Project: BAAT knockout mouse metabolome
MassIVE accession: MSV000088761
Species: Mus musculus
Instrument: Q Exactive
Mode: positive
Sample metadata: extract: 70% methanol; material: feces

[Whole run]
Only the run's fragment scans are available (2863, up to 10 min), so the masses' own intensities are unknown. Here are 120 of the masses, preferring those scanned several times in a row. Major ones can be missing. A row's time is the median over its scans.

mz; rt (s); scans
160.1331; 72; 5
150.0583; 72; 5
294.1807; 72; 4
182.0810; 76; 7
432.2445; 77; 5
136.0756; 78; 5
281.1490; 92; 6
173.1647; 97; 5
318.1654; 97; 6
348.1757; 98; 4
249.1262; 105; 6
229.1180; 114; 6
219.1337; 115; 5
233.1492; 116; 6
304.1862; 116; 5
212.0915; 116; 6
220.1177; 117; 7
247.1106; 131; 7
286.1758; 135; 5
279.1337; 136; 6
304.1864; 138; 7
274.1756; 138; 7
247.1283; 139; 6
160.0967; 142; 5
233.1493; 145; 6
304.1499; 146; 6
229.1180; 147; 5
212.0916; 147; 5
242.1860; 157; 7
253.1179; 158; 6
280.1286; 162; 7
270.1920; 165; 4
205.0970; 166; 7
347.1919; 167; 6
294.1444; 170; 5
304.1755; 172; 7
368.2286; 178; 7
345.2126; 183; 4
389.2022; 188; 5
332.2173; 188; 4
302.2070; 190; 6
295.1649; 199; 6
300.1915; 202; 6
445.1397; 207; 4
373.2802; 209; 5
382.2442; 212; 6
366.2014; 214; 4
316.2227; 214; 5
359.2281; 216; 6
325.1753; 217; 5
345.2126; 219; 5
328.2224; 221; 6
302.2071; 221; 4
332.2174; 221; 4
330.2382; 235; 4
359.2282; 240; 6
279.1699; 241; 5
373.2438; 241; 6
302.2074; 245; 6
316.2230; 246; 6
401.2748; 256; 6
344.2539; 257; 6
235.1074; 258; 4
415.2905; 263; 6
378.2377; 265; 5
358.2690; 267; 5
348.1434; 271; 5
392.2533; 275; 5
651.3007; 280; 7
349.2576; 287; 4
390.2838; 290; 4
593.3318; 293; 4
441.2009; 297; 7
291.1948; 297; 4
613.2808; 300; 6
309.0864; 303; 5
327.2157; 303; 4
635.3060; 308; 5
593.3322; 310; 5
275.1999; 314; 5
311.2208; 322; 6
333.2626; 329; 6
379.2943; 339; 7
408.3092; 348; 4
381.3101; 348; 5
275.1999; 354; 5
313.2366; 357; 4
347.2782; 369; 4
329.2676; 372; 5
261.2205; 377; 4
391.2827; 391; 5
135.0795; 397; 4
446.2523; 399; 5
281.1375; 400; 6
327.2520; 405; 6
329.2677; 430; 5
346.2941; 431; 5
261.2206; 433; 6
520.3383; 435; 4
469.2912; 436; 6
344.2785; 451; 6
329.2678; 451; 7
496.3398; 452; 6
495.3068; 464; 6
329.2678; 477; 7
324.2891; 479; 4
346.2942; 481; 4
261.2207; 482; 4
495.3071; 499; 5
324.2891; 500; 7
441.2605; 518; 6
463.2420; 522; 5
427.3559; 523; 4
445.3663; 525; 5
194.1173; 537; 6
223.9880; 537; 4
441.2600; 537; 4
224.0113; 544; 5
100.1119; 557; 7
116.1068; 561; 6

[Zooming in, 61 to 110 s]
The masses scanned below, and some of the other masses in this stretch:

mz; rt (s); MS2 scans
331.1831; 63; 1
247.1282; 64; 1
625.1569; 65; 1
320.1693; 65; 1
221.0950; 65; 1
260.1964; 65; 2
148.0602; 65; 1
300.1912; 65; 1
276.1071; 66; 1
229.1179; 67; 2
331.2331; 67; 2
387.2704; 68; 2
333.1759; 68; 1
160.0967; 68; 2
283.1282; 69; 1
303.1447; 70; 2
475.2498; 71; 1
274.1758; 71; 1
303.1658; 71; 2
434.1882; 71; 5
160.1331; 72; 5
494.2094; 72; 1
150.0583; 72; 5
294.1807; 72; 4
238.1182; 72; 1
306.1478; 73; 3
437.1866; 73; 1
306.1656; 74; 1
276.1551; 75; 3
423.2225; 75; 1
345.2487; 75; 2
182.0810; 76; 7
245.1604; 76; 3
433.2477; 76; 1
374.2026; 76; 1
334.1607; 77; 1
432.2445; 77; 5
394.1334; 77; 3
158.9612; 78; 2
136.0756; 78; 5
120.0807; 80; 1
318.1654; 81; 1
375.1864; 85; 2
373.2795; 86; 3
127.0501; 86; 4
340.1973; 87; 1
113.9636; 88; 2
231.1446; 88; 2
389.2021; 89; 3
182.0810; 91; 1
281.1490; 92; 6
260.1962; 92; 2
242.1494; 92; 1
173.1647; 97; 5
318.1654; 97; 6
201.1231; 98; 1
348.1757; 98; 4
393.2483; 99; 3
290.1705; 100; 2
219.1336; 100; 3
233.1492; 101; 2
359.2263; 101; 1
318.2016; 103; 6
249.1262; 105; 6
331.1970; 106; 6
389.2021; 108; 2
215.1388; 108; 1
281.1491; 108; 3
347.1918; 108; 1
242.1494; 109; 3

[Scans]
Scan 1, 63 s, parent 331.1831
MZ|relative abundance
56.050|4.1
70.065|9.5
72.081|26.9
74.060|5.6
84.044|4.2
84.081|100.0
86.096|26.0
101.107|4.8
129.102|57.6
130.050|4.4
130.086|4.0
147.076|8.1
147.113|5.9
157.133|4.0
Small ions: 147.113 C6H15N2O2+, 147.076 C5H11N2O3+, 129.102 C6H13N2O+, 86.096 C5H12N+, 84.081 C5H10N+, 74.060 C3H8NO+, 72.081 C4H10N+, 70.065 C4H8N+. Possible markers: 86.096 (leucine or isoleucine immonium), 84.081 (lysine or pipecolate immonium). Ranked ion formulas (unconfirmed): C19H27N2OS+ 0.19. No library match.

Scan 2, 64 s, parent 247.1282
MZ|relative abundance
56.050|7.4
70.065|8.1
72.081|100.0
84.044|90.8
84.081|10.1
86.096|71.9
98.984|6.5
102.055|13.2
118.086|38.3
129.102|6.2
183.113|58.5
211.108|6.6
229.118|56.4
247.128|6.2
Tentatively H-glu-val-oh, CC(C)C(NC(=O)C(N)CCC(=O)O)C(=O)O or a related isomer (C10H18N2O5, [M+H]+).
Annotated peaks: 56.050: C3H6N+; 70.065: C4H8N+; 72.081: C4H10N+; 84.044: C4H6NO+; 84.081: C5H10N+; 86.096: C5H12N+; 102.055: C4H8NO2+; 118.086: C5H12NO2+; 129.102: C6H13N2O+; 183.113: C9H15N2O2+ (CH2O2 + H2O lost); 211.108: C10H15N2O3+ (2 H2O lost); 229.118: C10H17N2O4+ (H2O lost); 247.128: C10H19N2O5+ (precursor)

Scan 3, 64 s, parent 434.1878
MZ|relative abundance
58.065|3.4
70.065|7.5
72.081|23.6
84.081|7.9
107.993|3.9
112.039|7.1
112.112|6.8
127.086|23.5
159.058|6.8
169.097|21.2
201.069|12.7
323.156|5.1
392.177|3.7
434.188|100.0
Likely formula C17H31N5O4S2 ([M+H]+, ion C17H32N5O4S2+).
Annotated peaks: 58.065: C3H8N+; 70.065: C4H8N+; 72.081: C4H10N+; 84.081: C5H10N+; 107.993: C2H6NS2+; 112.039: C5H6NO2+; 112.112: C7H14N+; 127.086: C6H11N2O+; 159.058: C6H11N2OS+; 169.097: C8H13N2O2+; 323.156: C12H27N4O2S2+; 392.177: C15H30N5O3S2+ (C2H2O lost); 434.188: C17H32N5O4S2+ (precursor)

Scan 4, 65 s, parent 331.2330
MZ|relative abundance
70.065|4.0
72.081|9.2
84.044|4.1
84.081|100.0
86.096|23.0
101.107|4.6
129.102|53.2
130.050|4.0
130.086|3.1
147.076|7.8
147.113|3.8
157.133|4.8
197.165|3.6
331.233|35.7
Tentatively Lys-Ala-Leu, CC(C)CC(NC(=O)C(C)NC(=O)C(N)CCCCN)C(=O)O or a related isomer (C15H30N4O4, [M+H]+).
Annotated peaks: 70.065: C4H8N+; 72.081: C4H10N+; 84.044: C4H6NO+; 84.081: C5H10N+; 86.096: C5H12N+; 101.107: C5H13N2+; 129.102: C6H13N2O+; 130.050: C5H8NO3+; 147.076: C5H11N2O3+; 157.133: C8H17N2O+; 331.233: C15H31N4O4+ (precursor)

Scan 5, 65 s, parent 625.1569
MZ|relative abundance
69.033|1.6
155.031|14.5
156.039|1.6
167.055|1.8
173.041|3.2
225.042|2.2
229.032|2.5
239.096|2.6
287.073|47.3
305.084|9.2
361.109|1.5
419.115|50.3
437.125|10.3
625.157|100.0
Likely formula C22H34O19 ([M+Na]+, ion C22H34NaO19+). Likely class: Organooxygen compounds.
Annotated peaks: 155.031: C5H8NaO4+; 173.041: C5H10NaO5+; 229.032: C7H10NaO7+; 287.073: C10H16NaO8+; 305.084: C10H18NaO9+; 419.115: C15H24NaO12+; 437.125: C15H26NaO13+; 625.157: C22H34NaO19+ (precursor)
Chance of each structure for C22H34O19 [M+Na]+: Ribocitrin, O=C(O)CCC(CC(=O)O)(OC1OC(CO)C(OC2OC(CO)C(O)C2OC2OC(CO)C(O)C2O)C1O)C(=O)O, p=0.46; O=C(O)CCC(CC(=O)O)(OC1OC(CO)C(OC2OC(CO)C(O)C2O)C1OC1OC(CO)C(O)C1O)C(=O)O, p=0.18; none of these, p=0.36

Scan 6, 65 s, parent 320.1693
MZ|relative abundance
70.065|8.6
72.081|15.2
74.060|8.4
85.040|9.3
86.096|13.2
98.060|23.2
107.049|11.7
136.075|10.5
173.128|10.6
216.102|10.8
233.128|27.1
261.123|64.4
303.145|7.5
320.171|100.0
Likely formula C15H21N5O3 ([M+H]+, ion C15H22N5O3+).
Annotated peaks: 70.065: C4H8N+; 72.081: C4H10N+; 74.060: C3H8NO+; 85.040: C3H5N2O+; 86.096: C5H12N+; 98.060: C5H8NO+; 107.049: C7H7O+; 136.075: C8H10NO+; 173.128: C8H17N2O2+; 216.102: C13H14NO2+; 233.128: C13H17N2O2+ (C2H5N3O lost); 261.123: C14H17N2O3+ (CH5N3 lost); 303.145: C15H19N4O3+ (NH3 lost); 320.171: C15H22N5O3+ (precursor)
Chance of each structure for C15H21N5O3 [M+H]+: N=C(N)NCCCC1NC(=O)C(Cc2ccc(O)cc2)NC1=O, p=0.50; none of these, p=0.50

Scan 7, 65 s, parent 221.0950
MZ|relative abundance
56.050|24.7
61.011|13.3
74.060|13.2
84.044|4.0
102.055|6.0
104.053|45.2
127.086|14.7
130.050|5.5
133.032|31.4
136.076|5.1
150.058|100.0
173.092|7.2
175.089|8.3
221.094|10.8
Likely Alanyl-methionine, CSCCC(NC(=O)C(C)N)C(=O)O or a close isomer (C8H16N2O3S, [M+H]+).
Annotated peaks: 56.050: C3H6N+; 61.011: C2H5S+; 74.060: C3H8NO+; 102.055: C4H8NO2+; 104.053: C4H10NS+; 127.086: C6H11N2O+ (C2H6O2S lost); 130.050: C5H8NO3+ (C3H9NS lost); 133.032: C5H9O2S+ (C3H8N2O lost); 136.076: C8H10NO+; 150.058: C5H12NO2S+ (C3H5NO lost); 173.092: C7H13N2O3+ (CH4S lost); 175.089: C7H15N2OS+ (CH2O2 lost); 221.094: C8H17N2O3S+ (precursor)

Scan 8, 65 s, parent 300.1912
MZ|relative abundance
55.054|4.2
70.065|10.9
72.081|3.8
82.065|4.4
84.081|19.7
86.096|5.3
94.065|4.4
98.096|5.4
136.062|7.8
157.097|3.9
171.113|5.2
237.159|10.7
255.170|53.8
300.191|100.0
Best ion formula, uncertain: C14H26N3O4+.
Annotated peaks: 55.054: C4H7+; 70.065: C4H8N+; 72.081: C4H10N+; 82.065: C5H8N+; 84.081: C5H10N+; 86.096: C5H12N+; 94.065: C6H8N+; 98.096: C6H12N+; 157.097: C7H13N2O2+; 171.113: C8H15N2O2+; 237.159: C13H21N2O2+ (CH5NO2 lost); 255.170: C13H23N2O3+ (CH3NO lost); 300.191: C14H26N3O4+ (precursor)

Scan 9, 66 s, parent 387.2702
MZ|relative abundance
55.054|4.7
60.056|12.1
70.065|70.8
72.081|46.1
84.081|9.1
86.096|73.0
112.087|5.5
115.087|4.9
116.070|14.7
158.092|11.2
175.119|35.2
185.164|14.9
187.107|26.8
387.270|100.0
Tentatively VIR, CCC(C)C(NC(=O)C(N)C(C)C)C(=O)NC(CCCN=C(N)N)C(=O)O or a related isomer (C17H34N6O4, [M+H]+).
Annotated peaks: 55.054: C4H7+; 70.065: C4H8N+; 72.081: C4H10N+; 84.081: C5H10N+; 86.096: C5H12N+; 112.087: C5H10N3+; 115.087: C5H11N2O+; 116.070: C5H10NO2+; 158.092: C6H12N3O2+; 175.119: C6H15N4O2+; 185.164: C10H21N2O+; 187.107: C8H15N2O3+; 387.270: C17H35N6O4+ (precursor)
Chance of each structure for C17H34N6O4 [M+H]+: VIR, CCC(C)C(NC(=O)C(N)C(C)C)C(=O)NC(CCCN=C(N)N)C(=O)O, p=0.18; valylleucylarginine, CC(C)CC(NC(=O)C(N)C(C)C)C(=O)NC(CCCN=C(N)N)C(=O)O, p=0.10; none of these, p=0.72

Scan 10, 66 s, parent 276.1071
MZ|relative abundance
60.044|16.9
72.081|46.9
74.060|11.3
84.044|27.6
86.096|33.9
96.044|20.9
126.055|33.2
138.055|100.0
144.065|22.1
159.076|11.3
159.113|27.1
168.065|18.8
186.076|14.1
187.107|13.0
[M+H-H2O]+ of C11H19NO8; best candidate, uncertain: N-Acetylmuramic Acid, CC(=O)NC1C(O)OC(CO)C(O)C1OC(C)C(=O)O. Likely class: Organooxygen compounds.
Annotated peaks: 60.044: C2H6NO+; 72.081: C4H10N+; 74.060: C3H8NO+; 84.044: C4H6NO+; 86.096: C5H12N+; 96.044: C5H6NO+; 126.055: C6H8NO2+; 138.055: C7H8NO2+; 144.065: C6H10NO3+; 168.065: C8H10NO3+; 186.076: C8H12NO4+ (C3H6O3 lost)
Chance of each structure: N-Acetylmuramic Acid, CC(=O)NC1C(O)OC(CO)C(O)C1OC(C)C(=O)O as [M+H-H2O]+, p=0.68; CC(O)=NC1C2OCC(O2)C(O)C1OC(C)C(=O)O as [M+H]+, p=0.18; none of these, p=0.14

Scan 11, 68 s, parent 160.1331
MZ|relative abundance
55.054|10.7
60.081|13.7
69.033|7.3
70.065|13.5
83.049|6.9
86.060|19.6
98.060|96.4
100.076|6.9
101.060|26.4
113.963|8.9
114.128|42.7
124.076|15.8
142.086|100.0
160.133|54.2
Ion formula C8H18NO2+; adduct and structure open. Likely class: Carboxylic acids and derivatives.
Annotated peaks: 55.054: C4H7+; 60.081: C3H10N+; 69.033: C4H5O+; 70.065: C4H8N+ (C4H10O2 lost); 83.049: C5H7O+; 86.060: C4H8NO+ (C4H10O lost); 98.060: C5H8NO+; 100.076: C5H10NO+ (C3H8O lost); 101.060: C5H9O2+ (C3H9N lost); 114.128: C7H16N+ (CH2O2 lost); 160.133: C8H18NO2+ (precursor)

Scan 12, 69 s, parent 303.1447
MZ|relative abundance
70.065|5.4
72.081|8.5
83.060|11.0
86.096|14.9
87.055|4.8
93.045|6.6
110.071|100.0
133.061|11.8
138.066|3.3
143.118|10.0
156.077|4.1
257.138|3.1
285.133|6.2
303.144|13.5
Tentatively Histidinyl-Phenylalanine, NC(Cc1cnc[nH]1)C(=O)NC(Cc1ccccc1)C(=O)O or a related isomer (C15H18N4O3, [M+H]+). Likely class: Carboxylic acids and derivatives.
Annotated peaks: 70.065: C4H8N+; 72.081: C4H10N+; 83.060: C4H7N2+; 86.096: C5H12N+; 87.055: C3H7N2O+; 93.045: C5H5N2+; 110.071: C5H8N3+; 133.061: C4H9N2O3+; 143.118: C7H15N2O+; 156.077: C6H10N3O2+; 303.144: C15H19N4O3+ (precursor)
Chance of each structure for C15H18N4O3 [M+H]+: Histidinyl-Phenylalanine, NC(Cc1cnc[nH]1)C(=O)NC(Cc1ccccc1)C(=O)O, p=0.34; Phe-his, NC(Cc1ccccc1)C(=O)NC(Cc1cnc[nH]1)C(=O)O, p=0.05; none of these, p=0.61

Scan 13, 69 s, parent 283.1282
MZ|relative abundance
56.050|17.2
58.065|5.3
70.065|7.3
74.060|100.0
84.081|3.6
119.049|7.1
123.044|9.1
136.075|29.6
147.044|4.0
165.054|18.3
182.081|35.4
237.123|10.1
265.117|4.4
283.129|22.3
Likely Thr-Tyr, CC(O)C(N)C(=O)NC(Cc1ccc(O)cc1)C(=O)O or a close isomer (C13H18N2O5, [M+H]+).
Annotated peaks: 56.050: C3H6N+; 58.065: C3H8N+; 70.065: C4H8N+; 74.060: C3H8NO+; 119.049: C8H7O+; 123.044: C7H7O2+; 136.075: C8H10NO+; 165.054: C9H9O3+; 182.081: C9H12NO3+; 237.123: C12H17N2O3+ (CH2O2 lost); 265.117: C13H17N2O4+ (H2O lost); 283.129: C13H19N2O5+ (precursor)

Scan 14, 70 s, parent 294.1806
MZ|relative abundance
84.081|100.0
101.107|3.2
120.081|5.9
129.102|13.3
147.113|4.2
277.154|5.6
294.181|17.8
Tentatively Lysylphenylalanine, NCCCCC(N)C(=O)NC(Cc1ccccc1)C(=O)O or a related isomer (C15H23N3O3, [M+H]+). Likely class: Carboxylic acids and derivatives.
Annotated peaks: 84.081: C5H10N+; 120.081: C8H10N+; 129.102: C6H13N2O+; 147.113: C6H15N2O2+; 277.154: C15H21N2O3+ (NH3 lost); 294.181: C15H24N3O3+ (precursor)

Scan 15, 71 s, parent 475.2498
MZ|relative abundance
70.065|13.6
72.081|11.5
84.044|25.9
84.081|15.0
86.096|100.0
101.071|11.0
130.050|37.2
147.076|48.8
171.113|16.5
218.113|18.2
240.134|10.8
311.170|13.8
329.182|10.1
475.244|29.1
Likely formula C19H34N6O8 ([M+H]+, ion C19H35N6O8+). Likely class: Polypeptides.
Annotated peaks: 70.065: C4H8N+; 72.081: C4H10N+; 84.044: C4H6NO+; 84.081: C5H10N+; 86.096: C5H12N+; 101.071: C4H9N2O+; 130.050: C5H8NO3+; 147.076: C5H11N2O3+; 171.113: C8H15N2O2+; 218.113: C8H16N3O4+; 240.134: C11H18N3O3+; 329.182: C14H25N4O5+

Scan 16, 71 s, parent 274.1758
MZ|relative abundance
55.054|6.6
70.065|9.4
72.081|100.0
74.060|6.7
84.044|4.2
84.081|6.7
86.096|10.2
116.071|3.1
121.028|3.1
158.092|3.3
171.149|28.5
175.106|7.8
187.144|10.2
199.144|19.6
Tentatively Val-Val-Gly, CC(C)C(N)C(=O)NC(C(=O)NCC(=O)O)C(C)C or a related isomer (C12H23N3O4, [M+H]+).
Annotated peaks: 55.054: C4H7+; 70.065: C4H8N+; 72.081: C4H10N+; 74.060: C3H8NO+; 84.044: C4H6NO+; 84.081: C5H10N+; 86.096: C5H12N+; 171.149: C9H19N2O+; 187.144: C9H19N2O2+ (C3H5NO2 lost); 199.144: C10H19N2O2+ (C2H5NO2 lost)

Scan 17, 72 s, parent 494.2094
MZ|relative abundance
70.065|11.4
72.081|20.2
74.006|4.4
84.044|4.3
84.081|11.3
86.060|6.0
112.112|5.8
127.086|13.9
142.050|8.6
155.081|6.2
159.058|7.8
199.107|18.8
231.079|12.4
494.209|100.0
Ranked ion formulas (unconfirmed): C27H32N3O4S+ 0.60. Top candidate: [M+H]+ of C27H31N3O4S. Under C27H32N3O4S+: assigned product ions: 231.079 C9H15N2O3S+, 199.107 C9H15N2O3+, 159.058 C6H11N2OS+, 155.081 C7H11N2O2+, 142.050 C6H8NO3+, 127.086 C6H11N2O+, 112.112 C7H14N+, 86.060 C4H8NO+, 84.081 C5H10N+, 84.044 C4H6NO+, 74.006 C2H4NS+, 72.081 C4H10N+, 70.065 C4H8N+. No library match.

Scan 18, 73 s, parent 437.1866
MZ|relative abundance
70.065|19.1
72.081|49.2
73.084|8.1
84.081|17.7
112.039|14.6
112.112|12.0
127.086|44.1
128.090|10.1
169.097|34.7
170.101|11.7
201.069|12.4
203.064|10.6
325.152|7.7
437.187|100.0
Small ions: 169.097 C8H13N2O2+, 127.086 C6H11N2O+, 112.112 C7H14N+, 112.039 C5H6NO2+, 84.081 C5H10N+, 72.081 C4H10N+, 70.065 C4H8N+. Possible markers: 84.081 (lysine or pipecolate immonium), 70.065 (proline immonium). No formula scored well. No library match.

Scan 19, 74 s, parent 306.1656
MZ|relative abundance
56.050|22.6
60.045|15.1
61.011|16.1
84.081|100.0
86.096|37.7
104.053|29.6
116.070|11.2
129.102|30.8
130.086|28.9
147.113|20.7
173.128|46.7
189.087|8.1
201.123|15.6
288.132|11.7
Likely formula C12H23N3O6 ([M+H]+, ion C12H24N3O6+). A better scan would help confirm this.
Annotated peaks: 56.050: C3H6N+; 60.045: C2H6NO+; 84.081: C5H10N+; 86.096: C5H12N+; 116.070: C5H10NO2+; 129.102: C6H13N2O+; 130.086: C6H12NO2+; 147.113: C6H15N2O2+; 173.128: C8H17N2O2+; 189.087: C7H13N2O4+; 201.123: C9H17N2O3+; 288.132: C12H20N2O6+•
Chance of each structure for C12H23N3O6 [M+H]+: Ser-Thr-Val, CC(C)C(NC(=O)C(NC(=O)C(N)CO)C(C)O)C(=O)O, p=0.30; none of these, p=0.70

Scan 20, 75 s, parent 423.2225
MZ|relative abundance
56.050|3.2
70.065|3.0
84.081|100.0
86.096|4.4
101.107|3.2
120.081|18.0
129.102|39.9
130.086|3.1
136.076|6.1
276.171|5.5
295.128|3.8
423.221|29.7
Tentatively Lys-Phe-Glu, NCCCCC(N)C(=O)NC(Cc1ccccc1)C(=O)NC(CCC(=O)O)C(=O)O or a related isomer (C20H30N4O6, [M+H]+). Likely class: Polypeptides.
Annotated peaks: 84.081: C5H10N+; 86.096: C5H12N+; 120.081: C8H10N+; 129.102: C6H13N2O+; 136.076: C8H10NO+; 276.171: C15H22N3O2+; 423.221: C20H31N4O6+ (precursor)

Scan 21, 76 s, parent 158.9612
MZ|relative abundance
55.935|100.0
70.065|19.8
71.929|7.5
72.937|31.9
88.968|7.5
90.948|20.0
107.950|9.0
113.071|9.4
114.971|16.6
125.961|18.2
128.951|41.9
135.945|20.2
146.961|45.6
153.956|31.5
Likely inorganic or metal-containing ion.

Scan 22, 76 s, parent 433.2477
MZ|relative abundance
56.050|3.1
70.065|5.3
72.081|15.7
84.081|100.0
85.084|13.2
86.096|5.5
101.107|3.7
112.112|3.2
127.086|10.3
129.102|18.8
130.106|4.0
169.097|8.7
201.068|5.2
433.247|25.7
Best ion formula, uncertain: C18H34N5O7+. The selected precursor is its M+1 isotope peak.

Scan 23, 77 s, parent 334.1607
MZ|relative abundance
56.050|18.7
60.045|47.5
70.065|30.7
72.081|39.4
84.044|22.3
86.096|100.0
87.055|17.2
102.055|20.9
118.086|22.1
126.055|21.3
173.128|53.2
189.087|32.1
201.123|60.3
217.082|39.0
Ranked ion formulas (unconfirmed): C13H24N3O7+ 0.79. Top candidate: [M+H]+ of C13H23N3O7. Under C13H24N3O7+: assigned product ions: 217.082 C8H13N2O5+, 201.123 C9H17N2O3+, 189.087 C7H13N2O4+, 173.128 C8H17N2O2+, 126.055 C6H8NO2+, 118.086 C5H12NO2+, 102.055 C4H8NO2+, 87.055 C3H7N2O+, 86.096 C5H12N+, 84.044 C4H6NO+, 72.081 C4H10N+, 70.065 C4H8N+, 60.045 C2H6NO+, 56.050 C3H6N+. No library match.

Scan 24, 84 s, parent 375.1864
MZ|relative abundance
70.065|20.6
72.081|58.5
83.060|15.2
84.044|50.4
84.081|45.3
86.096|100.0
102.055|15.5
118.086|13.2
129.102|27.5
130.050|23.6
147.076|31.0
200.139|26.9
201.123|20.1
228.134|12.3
Tentatively Leu-Asn-Glu, CC(C)CC(N)C(=O)NC(CC(N)=O)C(=O)NC(CCC(=O)O)C(=O)O or a related isomer (C15H26N4O7, [M+H]+).
Annotated peaks: 70.065: C4H8N+; 72.081: C4H10N+; 83.060: C4H7N2+; 84.044: C4H6NO+; 84.081: C5H10N+; 86.096: C5H12N+; 102.055: C4H8NO2+; 118.086: C5H12NO2+; 129.102: C6H13N2O+; 130.050: C5H8NO3+; 147.076: C5H11N2O3+; 200.139: C9H18N3O2+; 201.123: C9H17N2O3+; 228.134: C10H18N3O3+

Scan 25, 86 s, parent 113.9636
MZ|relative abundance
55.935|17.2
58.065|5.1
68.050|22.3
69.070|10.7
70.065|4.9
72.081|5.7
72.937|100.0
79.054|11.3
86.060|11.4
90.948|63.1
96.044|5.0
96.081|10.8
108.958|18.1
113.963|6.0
Likely iron adduct ion: FeC2H4NO+.

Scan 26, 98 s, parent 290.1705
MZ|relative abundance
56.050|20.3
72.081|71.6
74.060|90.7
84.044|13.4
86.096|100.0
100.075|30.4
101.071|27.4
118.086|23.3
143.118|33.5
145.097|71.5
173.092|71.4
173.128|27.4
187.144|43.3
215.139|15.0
Likely formula C12H23N3O5 ([M+H]+, ion C12H24N3O5+). Likely class: Carboxylic acids and derivatives.
Annotated peaks: 56.050: C3H6N+; 72.081: C4H10N+; 74.060: C3H8NO+; 84.044: C4H6NO+; 86.096: C5H12N+; 100.075: C5H10NO+; 101.071: C4H9N2O+; 118.086: C5H12NO2+; 143.118: C7H15N2O+; 145.097: C6H13N2O2+; 173.092: C7H13N2O3+; 173.128: C8H17N2O2+; 187.144: C9H19N2O2+; 215.139: C10H19N2O3+ (C2H5NO2 lost)
Chance of each structure for C12H23N3O5 [M+H]+: Thr-Ala-Val, CC(NC(=O)C(N)C(C)O)C(=O)NC(C(=O)O)C(C)C, p=0.30; Val-Ala-Thr, CC(NC(=O)C(N)C(C)C)C(=O)NC(C(=O)O)C(C)O, p=0.08; none of these, p=0.62

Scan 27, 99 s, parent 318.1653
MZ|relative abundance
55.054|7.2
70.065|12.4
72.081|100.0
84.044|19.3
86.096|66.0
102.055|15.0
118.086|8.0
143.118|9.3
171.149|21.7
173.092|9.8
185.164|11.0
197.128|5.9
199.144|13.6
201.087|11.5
Likely formula C13H23N3O6 ([M+H]+, ion C13H24N3O6+).
Annotated peaks: 55.054: C4H7+; 70.065: C4H8N+; 72.081: C4H10N+; 84.044: C4H6NO+; 86.096: C5H12N+; 102.055: C4H8NO2+; 118.086: C5H12NO2+; 143.118: C7H15N2O+; 171.149: C9H19N2O+; 173.092: C7H13N2O3+; 185.164: C10H21N2O+; 197.128: C10H17N2O2+; 199.144: C10H19N2O2+; 201.087: C8H13N2O4+
Chance of each structure for C13H23N3O6 [M+H]+: Ala-Val-Glu, CC(N)C(=O)NC(C(=O)NC(CCC(=O)O)C(=O)O)C(C)C, p=0.09; Val-Ala-Glu, CC(NC(=O)C(N)C(C)C)C(=O)NC(CCC(=O)O)C(=O)O, p=0.07; Gly-Ile-Glu, CCC(C)C(NC(=O)CN)C(=O)NC(CCC(=O)O)C(=O)O, p=0.03; none of these, p=0.81

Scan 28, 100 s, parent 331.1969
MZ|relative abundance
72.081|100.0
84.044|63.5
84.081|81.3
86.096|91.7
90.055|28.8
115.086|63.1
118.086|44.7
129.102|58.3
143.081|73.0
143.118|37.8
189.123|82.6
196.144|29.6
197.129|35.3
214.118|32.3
Best ion formula, uncertain: C14H27N4O5+. This ion alone may not settle the call.
Annotated peaks: 72.081: C4H10N+; 84.044: C4H6NO+; 84.081: C5H10N+; 86.096: C5H12N+; 90.055: C3H8NO2+; 115.086: C5H11N2O+; 118.086: C5H12NO2+; 129.102: C6H13N2O+; 143.081: C6H11N2O2+; 143.118: C7H15N2O+; 189.123: C8H17N2O3+; 196.144: C10H18N3O+; 197.129: C10H17N2O2+; 214.118: C9H16N3O3+

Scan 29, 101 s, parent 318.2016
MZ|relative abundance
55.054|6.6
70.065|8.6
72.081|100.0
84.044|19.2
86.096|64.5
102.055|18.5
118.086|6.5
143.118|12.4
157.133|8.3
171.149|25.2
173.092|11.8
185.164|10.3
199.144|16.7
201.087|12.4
Likely formula C14H27N3O5 ([M+H]+, ion C14H28N3O5+). Likely class: Polypeptides.
Annotated peaks: 55.054: C4H7+; 70.065: C4H8N+; 72.081: C4H10N+; 84.044: C4H6NO+; 86.096: C5H12N+; 102.055: C4H8NO2+; 118.086: C5H12NO2+; 143.118: C7H15N2O+; 157.133: C8H17N2O+; 171.149: C9H19N2O+; 173.092: C7H13N2O3+; 185.164: C10H21N2O+; 199.144: C10H19N2O2+; 201.087: C8H13N2O4+

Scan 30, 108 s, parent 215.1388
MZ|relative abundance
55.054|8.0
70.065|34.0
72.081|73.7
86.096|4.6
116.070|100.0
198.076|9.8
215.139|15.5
Neutral formula C10H18N2O3 ([M+H]+); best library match Valylproline, SMILES CC(C)C(N)C(=O)N1CCCC1C(=O)O. Belongs to Carboxylic acids and derivatives.
Annotated peaks: 55.054: C4H7+; 70.065: C4H8N+ pyrrolinium (proline/pyrrolidine immonium); 72.081: C4H10N+ valine immonium; 86.096: C5H12N+; 116.070: C5H10NO2+ from *N1CCCC1C(=O)O; 215.139: C10H19N2O3+ (precursor)

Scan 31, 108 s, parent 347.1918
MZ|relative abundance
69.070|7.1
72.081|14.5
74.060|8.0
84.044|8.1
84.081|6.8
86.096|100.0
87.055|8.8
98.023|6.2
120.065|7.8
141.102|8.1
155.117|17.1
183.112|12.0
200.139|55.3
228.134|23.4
Likely formula C14H26N4O6 ([M+H]+, ion C14H27N4O6+).
Annotated peaks: 69.070: C5H9+; 72.081: C4H10N+; 74.060: C3H8NO+; 84.044: C4H6NO+; 84.081: C5H10N+; 86.096: C5H12N+; 87.055: C3H7N2O+; 98.023: C4H4NO2+; 120.065: C4H10NO3+; 141.102: C7H13N2O+; 155.117: C8H15N2O+; 183.112: C9H15N2O2+; 200.139: C9H18N3O2+; 228.134: C10H18N3O3+
Chance of each structure for C14H26N4O6 [M+H]+: Asn-Ile-Thr, CCC(C)C(NC(=O)C(N)CC(N)=O)C(=O)NC(C(=O)O)C(C)O, p=0.13; Asn-Leu-Thr, CC(C)CC(NC(=O)C(N)CC(N)=O)C(=O)NC(C(=O)O)C(C)O, p=0.04; none of these, p=0.83

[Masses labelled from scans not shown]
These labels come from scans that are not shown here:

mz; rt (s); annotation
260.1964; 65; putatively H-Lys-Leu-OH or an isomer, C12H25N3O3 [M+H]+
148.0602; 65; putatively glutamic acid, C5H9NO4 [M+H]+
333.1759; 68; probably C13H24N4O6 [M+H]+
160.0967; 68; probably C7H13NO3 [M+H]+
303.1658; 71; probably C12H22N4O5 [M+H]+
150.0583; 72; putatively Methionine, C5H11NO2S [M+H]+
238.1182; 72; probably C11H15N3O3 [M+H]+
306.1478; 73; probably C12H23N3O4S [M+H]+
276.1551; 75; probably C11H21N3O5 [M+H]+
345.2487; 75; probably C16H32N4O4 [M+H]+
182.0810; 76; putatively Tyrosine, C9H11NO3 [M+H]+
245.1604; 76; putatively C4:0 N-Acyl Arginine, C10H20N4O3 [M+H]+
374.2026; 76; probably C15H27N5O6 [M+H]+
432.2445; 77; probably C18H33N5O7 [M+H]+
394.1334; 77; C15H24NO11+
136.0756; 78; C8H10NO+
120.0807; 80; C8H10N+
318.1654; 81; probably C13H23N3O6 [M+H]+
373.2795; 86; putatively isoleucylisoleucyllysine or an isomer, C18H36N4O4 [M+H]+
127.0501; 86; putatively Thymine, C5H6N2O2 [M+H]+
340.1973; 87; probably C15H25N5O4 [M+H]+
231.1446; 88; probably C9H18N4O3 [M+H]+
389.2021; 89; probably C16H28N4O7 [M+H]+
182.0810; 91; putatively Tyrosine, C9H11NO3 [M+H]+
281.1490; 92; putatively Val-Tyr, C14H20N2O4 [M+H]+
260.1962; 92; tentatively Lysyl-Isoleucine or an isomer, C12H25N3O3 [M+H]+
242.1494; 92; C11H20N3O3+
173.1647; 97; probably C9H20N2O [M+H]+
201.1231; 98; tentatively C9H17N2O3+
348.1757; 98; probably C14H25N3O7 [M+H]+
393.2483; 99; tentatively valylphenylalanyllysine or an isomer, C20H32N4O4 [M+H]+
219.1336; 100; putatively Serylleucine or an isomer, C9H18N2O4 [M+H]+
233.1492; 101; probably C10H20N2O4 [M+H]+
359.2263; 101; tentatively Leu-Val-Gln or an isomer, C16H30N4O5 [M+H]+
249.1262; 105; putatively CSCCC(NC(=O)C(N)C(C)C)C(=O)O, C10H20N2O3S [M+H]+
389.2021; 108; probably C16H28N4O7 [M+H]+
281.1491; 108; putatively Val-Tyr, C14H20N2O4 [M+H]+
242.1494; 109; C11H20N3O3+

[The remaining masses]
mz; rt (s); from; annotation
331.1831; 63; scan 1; unlabelled
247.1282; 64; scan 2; tentatively H-glu-val-oh or an isomer, C10H18N2O5 [M+H]+
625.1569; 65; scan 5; probably C22H34O19 [M+Na]+
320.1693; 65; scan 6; probably C15H21N5O3 [M+H]+
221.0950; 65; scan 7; likely Alanyl-methionine or an isomer, C8H16N2O3S [M+H]+
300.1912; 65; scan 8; tentatively C14H26N3O4+
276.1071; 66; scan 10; tentatively N-Acetylmuramic Acid, C11H19NO8 [M+H-H2O]+
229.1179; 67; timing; probably [M+H-H2O]+ of the molecule that gives 247.1282 (tentatively H-glu-val-oh or an isomer)
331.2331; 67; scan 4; tentatively Lys-Ala-Leu or an isomer, C15H30N4O4 [M+H]+
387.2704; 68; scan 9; tentatively VIR or an isomer, C17H34N6O4 [M+H]+
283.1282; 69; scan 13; likely Thr-Tyr or an isomer, C13H18N2O5 [M+H]+
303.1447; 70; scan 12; tentatively Histidinyl-Phenylalanine or an isomer, C15H18N4O3 [M+H]+
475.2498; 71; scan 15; probably C19H34N6O8 [M+H]+
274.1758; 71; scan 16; tentatively Val-Val-Gly or an isomer, C12H23N3O4 [M+H]+
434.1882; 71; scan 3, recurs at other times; probably C17H31N5O4S2 [M+H]+ (perhaps background, or a peak's tail)
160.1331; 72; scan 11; C8H18NO2+
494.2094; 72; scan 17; unlabelled
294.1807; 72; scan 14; tentatively Lysylphenylalanine or an isomer, C15H23N3O3 [M+H]+
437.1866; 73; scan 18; unlabelled
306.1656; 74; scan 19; probably C12H23N3O6 [M+H]+
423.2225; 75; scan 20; tentatively Lys-Phe-Glu or an isomer, C20H30N4O6 [M+H]+
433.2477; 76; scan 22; perhaps an isotope peak of C18H34N5O7+
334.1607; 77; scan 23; unlabelled
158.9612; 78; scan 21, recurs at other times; probably an inorganic or metal-containing ion (perhaps background, or a peak's tail)
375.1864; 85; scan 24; tentatively Leu-Asn-Glu or an isomer, C15H26N4O7 [M+H]+
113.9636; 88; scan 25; probably an iron adduct ion
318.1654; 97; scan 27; probably C13H23N3O6 [M+H]+
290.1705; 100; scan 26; probably C12H23N3O5 [M+H]+
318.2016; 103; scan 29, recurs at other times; probably C14H27N3O5 [M+H]+ (perhaps background, or a peak's tail)
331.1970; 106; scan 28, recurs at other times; tentatively C14H27N4O5+ (perhaps background, or a peak's tail)
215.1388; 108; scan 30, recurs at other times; putatively Valylproline, C10H18N2O3 [M+H]+ (perhaps background, or a peak's tail)
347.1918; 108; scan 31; probably C14H26N4O6 [M+H]+

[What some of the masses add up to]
- At 64 s, 2 masses probably come from one molecule, tentatively H-glu-val-oh or an isomer (C10H18N2O5): 247.1282 [M+H]+ and 229.1179 [M+H-H2O]+.